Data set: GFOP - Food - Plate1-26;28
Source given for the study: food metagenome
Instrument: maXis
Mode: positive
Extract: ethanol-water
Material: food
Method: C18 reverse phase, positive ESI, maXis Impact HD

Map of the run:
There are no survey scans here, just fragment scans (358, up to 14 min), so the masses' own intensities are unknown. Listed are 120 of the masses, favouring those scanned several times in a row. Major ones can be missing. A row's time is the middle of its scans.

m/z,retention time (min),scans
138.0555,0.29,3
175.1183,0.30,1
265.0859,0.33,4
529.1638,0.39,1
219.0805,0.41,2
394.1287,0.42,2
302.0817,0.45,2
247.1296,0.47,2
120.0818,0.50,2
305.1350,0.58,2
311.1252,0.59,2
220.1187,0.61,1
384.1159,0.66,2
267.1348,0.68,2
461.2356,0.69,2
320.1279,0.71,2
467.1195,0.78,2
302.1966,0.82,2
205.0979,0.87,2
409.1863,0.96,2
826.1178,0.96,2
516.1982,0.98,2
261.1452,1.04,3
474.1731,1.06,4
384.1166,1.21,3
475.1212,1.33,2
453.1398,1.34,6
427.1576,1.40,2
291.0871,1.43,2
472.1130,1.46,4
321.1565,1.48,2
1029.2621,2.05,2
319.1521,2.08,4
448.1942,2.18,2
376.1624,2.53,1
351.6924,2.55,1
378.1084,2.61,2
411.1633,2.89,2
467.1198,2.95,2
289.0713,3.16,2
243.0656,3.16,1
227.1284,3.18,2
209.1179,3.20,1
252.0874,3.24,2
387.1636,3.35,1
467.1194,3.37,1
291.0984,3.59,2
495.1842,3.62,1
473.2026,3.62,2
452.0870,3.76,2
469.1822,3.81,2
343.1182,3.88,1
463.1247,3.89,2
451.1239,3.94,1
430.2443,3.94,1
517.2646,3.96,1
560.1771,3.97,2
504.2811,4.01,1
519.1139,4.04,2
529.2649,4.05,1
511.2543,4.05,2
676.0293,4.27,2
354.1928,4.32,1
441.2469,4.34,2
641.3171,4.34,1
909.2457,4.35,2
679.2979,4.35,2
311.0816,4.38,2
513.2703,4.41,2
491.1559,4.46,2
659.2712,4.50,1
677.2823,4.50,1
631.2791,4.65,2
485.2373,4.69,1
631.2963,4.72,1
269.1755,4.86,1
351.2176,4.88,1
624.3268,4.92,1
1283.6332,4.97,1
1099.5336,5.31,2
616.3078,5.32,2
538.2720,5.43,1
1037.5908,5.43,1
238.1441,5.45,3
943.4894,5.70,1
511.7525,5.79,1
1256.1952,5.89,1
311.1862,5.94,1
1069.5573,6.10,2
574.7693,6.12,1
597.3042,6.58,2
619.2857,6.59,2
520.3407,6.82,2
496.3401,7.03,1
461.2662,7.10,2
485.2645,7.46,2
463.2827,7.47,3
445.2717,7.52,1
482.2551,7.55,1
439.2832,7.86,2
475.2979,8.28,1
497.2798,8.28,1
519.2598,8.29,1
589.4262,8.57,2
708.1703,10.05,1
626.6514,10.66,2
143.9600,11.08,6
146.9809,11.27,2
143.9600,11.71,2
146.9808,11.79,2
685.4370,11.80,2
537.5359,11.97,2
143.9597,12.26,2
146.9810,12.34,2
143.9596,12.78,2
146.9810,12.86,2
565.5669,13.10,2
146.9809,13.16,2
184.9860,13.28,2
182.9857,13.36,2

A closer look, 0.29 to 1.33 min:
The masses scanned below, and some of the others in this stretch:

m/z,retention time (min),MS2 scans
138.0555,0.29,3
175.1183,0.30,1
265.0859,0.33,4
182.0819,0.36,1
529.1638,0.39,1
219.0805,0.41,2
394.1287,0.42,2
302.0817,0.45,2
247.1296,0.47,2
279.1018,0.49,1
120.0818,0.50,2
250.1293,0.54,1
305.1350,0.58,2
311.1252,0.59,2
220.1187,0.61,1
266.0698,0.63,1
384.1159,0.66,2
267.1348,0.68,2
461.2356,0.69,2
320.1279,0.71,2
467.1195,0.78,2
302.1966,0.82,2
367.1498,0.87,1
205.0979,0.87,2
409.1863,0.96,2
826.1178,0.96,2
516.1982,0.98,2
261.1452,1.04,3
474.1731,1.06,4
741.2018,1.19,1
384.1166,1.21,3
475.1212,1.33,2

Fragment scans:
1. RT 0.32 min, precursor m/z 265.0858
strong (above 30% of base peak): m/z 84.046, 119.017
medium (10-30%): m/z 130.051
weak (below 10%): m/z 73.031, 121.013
Likely Glutamyl-S-methylcysteine, CSCC(NC(=O)CCC(N)C(=O)O)C(=O)O (C9H16N2O5S, [M+H]+). Estimated probability 0.71.
Possible structures for C9H16N2O5S [M+H]+ (probability):
  Glutamyl-S-methylcysteine, CSCC(NC(=O)CCC(N)C(=O)O)C(=O)O (0.71)
  other (0.29)
Annotated peaks:
  130.051 C5H8NO3+
  121.013 C3H5O5+
  119.017 C4H7O2S+

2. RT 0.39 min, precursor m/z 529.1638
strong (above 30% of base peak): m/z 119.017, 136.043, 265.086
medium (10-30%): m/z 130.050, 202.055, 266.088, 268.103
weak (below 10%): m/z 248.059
Appears at about the same time as scan 1, and together they fit one molecule, C9H16N2O5S, as [M+H]+ there and [2M+H]+ here. The ion is then C18H33N4O10S2+.
Annotated peaks:
  202.055 C8H12NO3S+
  136.043 C4H10NO2S+
  130.050 C5H8NO3+
  119.017 C4H7O2S+

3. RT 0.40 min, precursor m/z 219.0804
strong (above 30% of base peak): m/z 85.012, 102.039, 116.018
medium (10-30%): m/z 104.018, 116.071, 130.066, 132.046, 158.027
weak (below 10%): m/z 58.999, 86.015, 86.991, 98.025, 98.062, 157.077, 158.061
Ion formula probably C8H15N2O3S+. Estimated probability 0.54.
Possible structures for C8H14N2O3S [M+H]+ (probability):
  CC1NC(C(=O)NC(C)C(=O)O)CS1 (0.14)
  other (0.86)
Annotated peaks:
  158.027 C6H8NO2S+ loss of C2H7NO
  132.046 C8H6NO+
  116.071 C5H10NO2+
  116.018 C4H6NOS+
  104.018 C3H6NOS+
  102.039 C4H8NS+

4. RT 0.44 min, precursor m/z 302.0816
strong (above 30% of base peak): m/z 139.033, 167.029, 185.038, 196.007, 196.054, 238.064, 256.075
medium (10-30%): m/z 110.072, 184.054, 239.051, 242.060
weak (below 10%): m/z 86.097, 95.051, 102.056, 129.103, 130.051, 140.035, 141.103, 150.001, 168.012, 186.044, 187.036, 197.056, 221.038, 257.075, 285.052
Ion formula probably C11H16N3O5S+. Estimated probability 0.67.
Annotated peaks:
  256.075 C10H14N3O3S+ loss of CH2O2
  242.060 C9H12N3O3S+ loss of C2H4O2
  221.038 C10H9N2O2S+
  196.054 C8H10N3OS+
  196.007 C8H6NO3S+
  187.036 C6H7N2O5+
  185.038 C7H9N2O2S+
  184.054 C7H10N3OS+
  168.012 C7H6NO2S+
  167.029 C7H7N2OS+
  150.001 C7H4NOS+
  141.103 C7H13N2O+
  139.033 C6H7N2S+
  130.051 C5H8NO3+
  129.103 C6H13N2O+
  110.072 C5H8N3+
  102.056 C4H8NO2+
  86.097 C5H12N+

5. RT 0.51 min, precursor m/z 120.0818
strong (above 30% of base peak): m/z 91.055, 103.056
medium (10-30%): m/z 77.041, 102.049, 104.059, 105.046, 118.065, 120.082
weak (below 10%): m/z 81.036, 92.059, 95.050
Ion formula C8H10N+; adduct and structure open. This scan alone may not settle the call. Estimated probability 0.96.
Annotated peaks:
  120.082 C8H10N+ (precursor)
  103.056 C8H7+ loss of NH3
  91.055 C7H7+ loss of CH3N

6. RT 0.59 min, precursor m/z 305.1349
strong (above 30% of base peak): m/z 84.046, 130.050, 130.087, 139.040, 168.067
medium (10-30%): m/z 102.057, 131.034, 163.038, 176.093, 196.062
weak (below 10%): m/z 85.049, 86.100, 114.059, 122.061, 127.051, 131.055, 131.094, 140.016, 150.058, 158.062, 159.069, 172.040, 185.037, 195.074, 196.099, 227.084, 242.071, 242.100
Likely formula C12H20N2O7 ([M+H]+, ion C12H21N2O7+). Estimated probability 0.94.
Possible structures for C12H20N2O7 [M+H]+ (probability):
  CCOC(=O)CCC(NC(=O)CCC(N)C(=O)O)C(=O)O (in silico) (0.17)
  other (0.83)
Annotated peaks:
  176.093 C7H14NO4+
  172.040 C10H6NO2+
  168.067 C8H10NO3+
  139.040 C7H7O3+
  131.034 C5H7O4+
  130.087 C6H12NO2+
  130.050 C5H8NO3+
  127.051 C5H7N2O2+
  122.061 C7H8NO+

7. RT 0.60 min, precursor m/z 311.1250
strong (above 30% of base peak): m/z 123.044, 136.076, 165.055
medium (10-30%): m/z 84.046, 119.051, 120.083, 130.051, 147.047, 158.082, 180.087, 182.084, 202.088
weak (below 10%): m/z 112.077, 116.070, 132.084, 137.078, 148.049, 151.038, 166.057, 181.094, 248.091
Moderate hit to Glutamyltyrosine, NC(CCC(O)=NC(Cc1ccc(O)cc1)C(=O)O)C(=O)O; C14H18N2O6 as [M+H]+. The formula is firmer than the structure.
Annotated peaks:
  202.088 C12H12NO2+
  182.084 C12H10N2+•
  165.055 C9H9O3+
  136.076 C8H10NO+
  130.051 C5H8NO3+
  123.044 C7H7O2+

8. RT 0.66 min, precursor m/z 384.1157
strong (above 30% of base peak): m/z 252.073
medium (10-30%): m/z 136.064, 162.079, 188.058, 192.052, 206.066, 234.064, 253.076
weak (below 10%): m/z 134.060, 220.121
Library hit: S-N6-succinyladenosine; C14H17N5O8; [M+H]+; O=C(O)CC(Nc1ncnc2c1ncn2C1OC(CO)C(O)C1O)C(=O)O. Isomers are not excluded.
Annotated peaks:
  252.073 C9H10N5O4+
  234.064 C9H8N5O3+
  206.066 C7H12NO6+
  188.058 C8H6N5O+
  162.079 C7H8N5+
  136.064 C7H8N2O+•

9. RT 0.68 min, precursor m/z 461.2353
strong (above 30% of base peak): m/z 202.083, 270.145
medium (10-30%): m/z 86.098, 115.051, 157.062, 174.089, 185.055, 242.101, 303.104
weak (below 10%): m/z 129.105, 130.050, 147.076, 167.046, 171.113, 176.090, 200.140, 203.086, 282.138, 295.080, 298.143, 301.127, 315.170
Likely formula C18H32N6O8 ([M+H]+, ion C18H33N6O8+). Estimated probability 0.91.
Annotated peaks:
  301.127 C10H17N6O5+
  202.083 C7H12N3O4+
  200.140 C9H18N3O2+
  185.055 C5H7N5O3+•
  174.089 C6H12N3O3+
  171.113 C8H15N2O2+
  167.046 C7H7N2O3+
  157.062 C6H9N2O3+
  130.050 C5H8NO3+
  115.051 C4H7N2O2+

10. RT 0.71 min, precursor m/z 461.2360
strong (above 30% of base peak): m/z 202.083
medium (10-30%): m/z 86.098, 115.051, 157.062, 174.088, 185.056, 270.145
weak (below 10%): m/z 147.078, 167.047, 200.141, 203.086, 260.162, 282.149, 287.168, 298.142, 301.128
Likely formula C18H32N6O8 ([M+H]+, ion C18H33N6O8+). Estimated probability 0.92.
Annotated peaks:
  298.142 C13H20N3O5+
  287.168 C7H23N6O6+
  270.145 C12H20N3O4+
  260.162 C11H22N3O4+
  202.083 C7H12N3O4+
  200.141 C9H18N3O2+
  185.056 C7H9N2O4+
  174.088 C6H12N3O3+
  157.062 C6H9N2O3+
  147.078 C5H11N2O3+
  115.051 C4H7N2O2+

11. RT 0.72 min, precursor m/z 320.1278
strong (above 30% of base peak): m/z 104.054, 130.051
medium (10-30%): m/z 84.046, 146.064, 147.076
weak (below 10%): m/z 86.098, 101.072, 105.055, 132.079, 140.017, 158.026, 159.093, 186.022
[M+H]+ of C12H21N3O5S; probably N-acetyl-methionyl-glutamine, CSCCC(NC(C)=O)C(=O)NC(CCC(N)=O)C(=O)O or a near isomer. Estimated probability 0.70. Likely class: Carboxylic acids and derivatives.
Annotated peaks:
  186.022 C7H8NO3S+
  159.093 C10H11N2+
  147.076 C5H11N2O3+
  146.064 C6H12NOS+
  140.017 C6H6NOS+
  130.051 C5H8NO3+
  104.054 C4H10NS+
  101.072 C4H9N2O+
  86.098 C5H12N+

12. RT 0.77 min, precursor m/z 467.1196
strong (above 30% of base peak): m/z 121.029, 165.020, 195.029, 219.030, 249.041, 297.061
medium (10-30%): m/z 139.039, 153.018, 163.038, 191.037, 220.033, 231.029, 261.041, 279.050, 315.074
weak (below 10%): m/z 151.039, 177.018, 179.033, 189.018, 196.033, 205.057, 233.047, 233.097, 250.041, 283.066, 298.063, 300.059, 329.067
Likely formula C21H22O12 ([M+H]+, ion C21H23O12+). Estimated probability 0.95.
Annotated peaks:
  329.067 C17H13O7+
  297.061 C13H13O8+
  283.066 C9H15O10+
  279.050 C13H11O7+
  261.041 C13H9O6+
  249.041 C12H9O6+
  233.097 C17H13O+
  231.029 C12H7O5+
  219.030 C11H7O5+
  195.029 C9H7O5+
  177.018 C9H5O4+
  165.020 C8H5O4+
  153.018 C7H5O4+
  139.039 C7H7O3+
  121.029 C7H5O2+

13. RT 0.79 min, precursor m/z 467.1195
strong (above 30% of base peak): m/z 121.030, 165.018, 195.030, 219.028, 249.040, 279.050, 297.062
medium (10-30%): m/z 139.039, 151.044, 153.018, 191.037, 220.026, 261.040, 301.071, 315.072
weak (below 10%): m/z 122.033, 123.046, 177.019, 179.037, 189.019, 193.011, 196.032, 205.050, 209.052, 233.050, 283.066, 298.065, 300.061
Likely formula C21H22O12 ([M+H]+, ion C21H23O12+). Estimated probability 0.95.
Annotated peaks:
  315.072 C13H15O9+
  301.071 C16H13O6+
  297.062 C13H13O8+
  283.066 C9H15O10+
  279.050 C13H11O7+
  261.040 C13H9O6+
  249.040 C12H9O6+
  205.050 C11H9O4+
  195.030 C9H7O5+
  177.019 C9H5O4+
  153.018 C7H5O4+
  139.039 C7H7O3+
  121.030 C7H5O2+

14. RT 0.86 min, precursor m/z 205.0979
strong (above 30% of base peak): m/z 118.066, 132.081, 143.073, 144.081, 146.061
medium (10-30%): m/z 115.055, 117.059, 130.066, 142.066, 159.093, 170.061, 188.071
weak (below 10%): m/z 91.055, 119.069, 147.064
Neutral formula C11H12N2O2 ([M+H]+); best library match Tryptophan, SMILES NC(Cc1c[nH]c2ccccc12)C(=O)O.
Annotated peaks:
  188.071 C11H10NO2+ loss of NH3
  170.061 C11H8NO+ loss of H2O + NH3
  159.093 C10H11N2+ tryptophan immonium
  146.061 C9H8NO+ loss of C2H5NO
  144.081 C10H10N+ loss of CH3NO2
  143.073 C10H9N+•
  142.066 C10H8N+ loss of CH5NO2
  132.081 C9H10N+ loss of C2H3NO2
  130.066 C9H8N+ indolylmethyl (quinolinium)
  118.066 C8H8N+ loss of C3H5NO2
  115.055 C9H7+ loss of C2H6N2O2
  91.055 C7H7+

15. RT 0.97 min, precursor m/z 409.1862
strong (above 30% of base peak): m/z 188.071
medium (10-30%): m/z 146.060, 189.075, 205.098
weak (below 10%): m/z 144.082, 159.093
Ion formula C22H25N4O4+; adduct and structure open. Estimated probability 0.99.
Annotated peaks:
  205.098 C11H13N2O2+
  188.071 C11H10NO2+
  159.093 C10H11N2+
  146.060 C9H8NO+

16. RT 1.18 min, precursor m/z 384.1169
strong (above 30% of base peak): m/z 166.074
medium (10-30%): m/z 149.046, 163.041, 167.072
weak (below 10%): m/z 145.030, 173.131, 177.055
Ion formula probably C17H19N3NaO6+. Another ion of the same compound would help confirm this. Estimated probability 0.58.
Annotated peaks:
  177.055 C10H9O3+
  167.072 C10H10NNa+•
  166.074 C8H10N2O2+•
  145.030 C9H5O2+

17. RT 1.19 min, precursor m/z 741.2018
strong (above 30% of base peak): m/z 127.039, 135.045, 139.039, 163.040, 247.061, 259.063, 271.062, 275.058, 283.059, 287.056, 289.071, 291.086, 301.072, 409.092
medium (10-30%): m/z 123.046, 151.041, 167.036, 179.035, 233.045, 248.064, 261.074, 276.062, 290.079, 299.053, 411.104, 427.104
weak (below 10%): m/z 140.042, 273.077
Likely formula C36H36O17 ([M+H]+, ion C36H37O17+). Estimated probability 0.97.
Possible structures for C36H36O17 [M+H]+ (probability):
  7-O-Glucopyranosylcatechin-(4alpha->8)-catechin, OCC1OC(Oc2cc(O)c3c(c2)OC(c2ccc(O)c(O)c2)C(O)C3c2c(O)cc(O)c3c2OC(c2ccc(O)c(O)c2)C(O)C3)C(O)C(O)C1O (0.06)
  OCC1OC(OC2C(c3ccc(O)c(O)c3)Oc3cc(O)cc(O)c3C2c2c(O)cc(O)c3c2OC(c2ccc(O)c(O)c2)C(O)C3)C(O)C(O)C1O (0.05)
  other (0.89)
Annotated peaks:
  427.104 C22H19O9+
  409.092 C22H17O8+
  301.072 C16H13O6+
  291.086 C15H15O6+
  290.079 C15H14O6+•
  289.071 C15H13O6+
  287.056 C15H11O6+
  275.058 C14H11O6+
  273.077 C15H13O5+
  271.062 C15H11O5+
  247.061 C13H11O5+
  233.045 C12H9O5+
  179.035 C9H7O4+
  167.036 C8H7O4+
  163.040 C9H7O3+
  139.039 C7H7O3+
  135.045 C8H7O2+
  127.039 C6H7O3+

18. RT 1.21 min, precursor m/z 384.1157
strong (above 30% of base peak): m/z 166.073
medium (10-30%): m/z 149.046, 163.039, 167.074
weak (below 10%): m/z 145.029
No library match. No formula scored well.

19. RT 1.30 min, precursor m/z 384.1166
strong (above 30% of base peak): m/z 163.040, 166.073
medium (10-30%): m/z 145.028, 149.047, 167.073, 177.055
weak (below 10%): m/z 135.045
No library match. No formula scored well.

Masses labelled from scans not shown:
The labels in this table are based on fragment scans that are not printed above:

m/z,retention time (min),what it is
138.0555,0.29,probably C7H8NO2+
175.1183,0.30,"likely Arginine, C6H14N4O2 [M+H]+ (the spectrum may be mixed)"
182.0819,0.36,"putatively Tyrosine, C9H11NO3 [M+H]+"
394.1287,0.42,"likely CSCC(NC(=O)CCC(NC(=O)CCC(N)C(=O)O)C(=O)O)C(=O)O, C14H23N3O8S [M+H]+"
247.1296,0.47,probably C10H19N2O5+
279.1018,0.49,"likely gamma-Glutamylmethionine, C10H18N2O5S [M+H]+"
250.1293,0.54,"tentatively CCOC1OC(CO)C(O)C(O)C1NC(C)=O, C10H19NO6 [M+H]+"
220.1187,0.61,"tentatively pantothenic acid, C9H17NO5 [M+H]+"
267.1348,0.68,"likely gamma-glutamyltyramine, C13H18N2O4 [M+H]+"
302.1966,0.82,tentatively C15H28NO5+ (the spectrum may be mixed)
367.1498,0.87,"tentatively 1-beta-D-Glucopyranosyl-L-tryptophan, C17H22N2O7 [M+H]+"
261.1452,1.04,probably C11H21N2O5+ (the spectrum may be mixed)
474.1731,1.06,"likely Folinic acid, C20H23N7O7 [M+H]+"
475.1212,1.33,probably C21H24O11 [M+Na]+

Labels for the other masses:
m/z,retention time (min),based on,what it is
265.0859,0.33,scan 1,"likely Glutamyl-S-methylcysteine, C9H16N2O5S [M+H]+"
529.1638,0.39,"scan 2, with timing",probably [2M+H]+ of the molecule that gives 265.0859 (likely Glutamyl-S-methylcysteine)
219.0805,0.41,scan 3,tentatively C8H15N2O3S+
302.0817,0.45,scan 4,tentatively C11H16N3O5S+
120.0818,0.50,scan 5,probably C8H10N+
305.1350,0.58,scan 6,probably C12H20N2O7 [M+H]+
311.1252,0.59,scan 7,"tentatively Glutamyltyrosine or an isomer, C14H18N2O6 [M+H]+"
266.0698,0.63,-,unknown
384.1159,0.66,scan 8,"putatively S-N6-succinyladenosine, C14H17N5O8 [M+H]+"
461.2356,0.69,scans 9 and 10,probably C18H32N6O8 [M+H]+
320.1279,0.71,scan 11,"likely N-acetyl-methionyl-glutamine or an isomer, C12H21N3O5S [M+H]+"
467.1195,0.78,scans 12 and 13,probably C21H22O12 [M+H]+
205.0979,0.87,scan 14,"putatively Tryptophan, C11H12N2O2 [M+H]+"
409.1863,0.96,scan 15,C22H25N4O4+
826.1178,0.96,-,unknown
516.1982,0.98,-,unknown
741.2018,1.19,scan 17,probably C36H36O17 [M+H]+
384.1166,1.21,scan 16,tentatively C17H19N3NaO6+

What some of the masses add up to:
- At 0.33 min, 2 masses probably come from one molecule, likely Glutamyl-S-methylcysteine (C9H16N2O5S): 265.0859 [M+H]+ and 529.1638 [2M+H]+.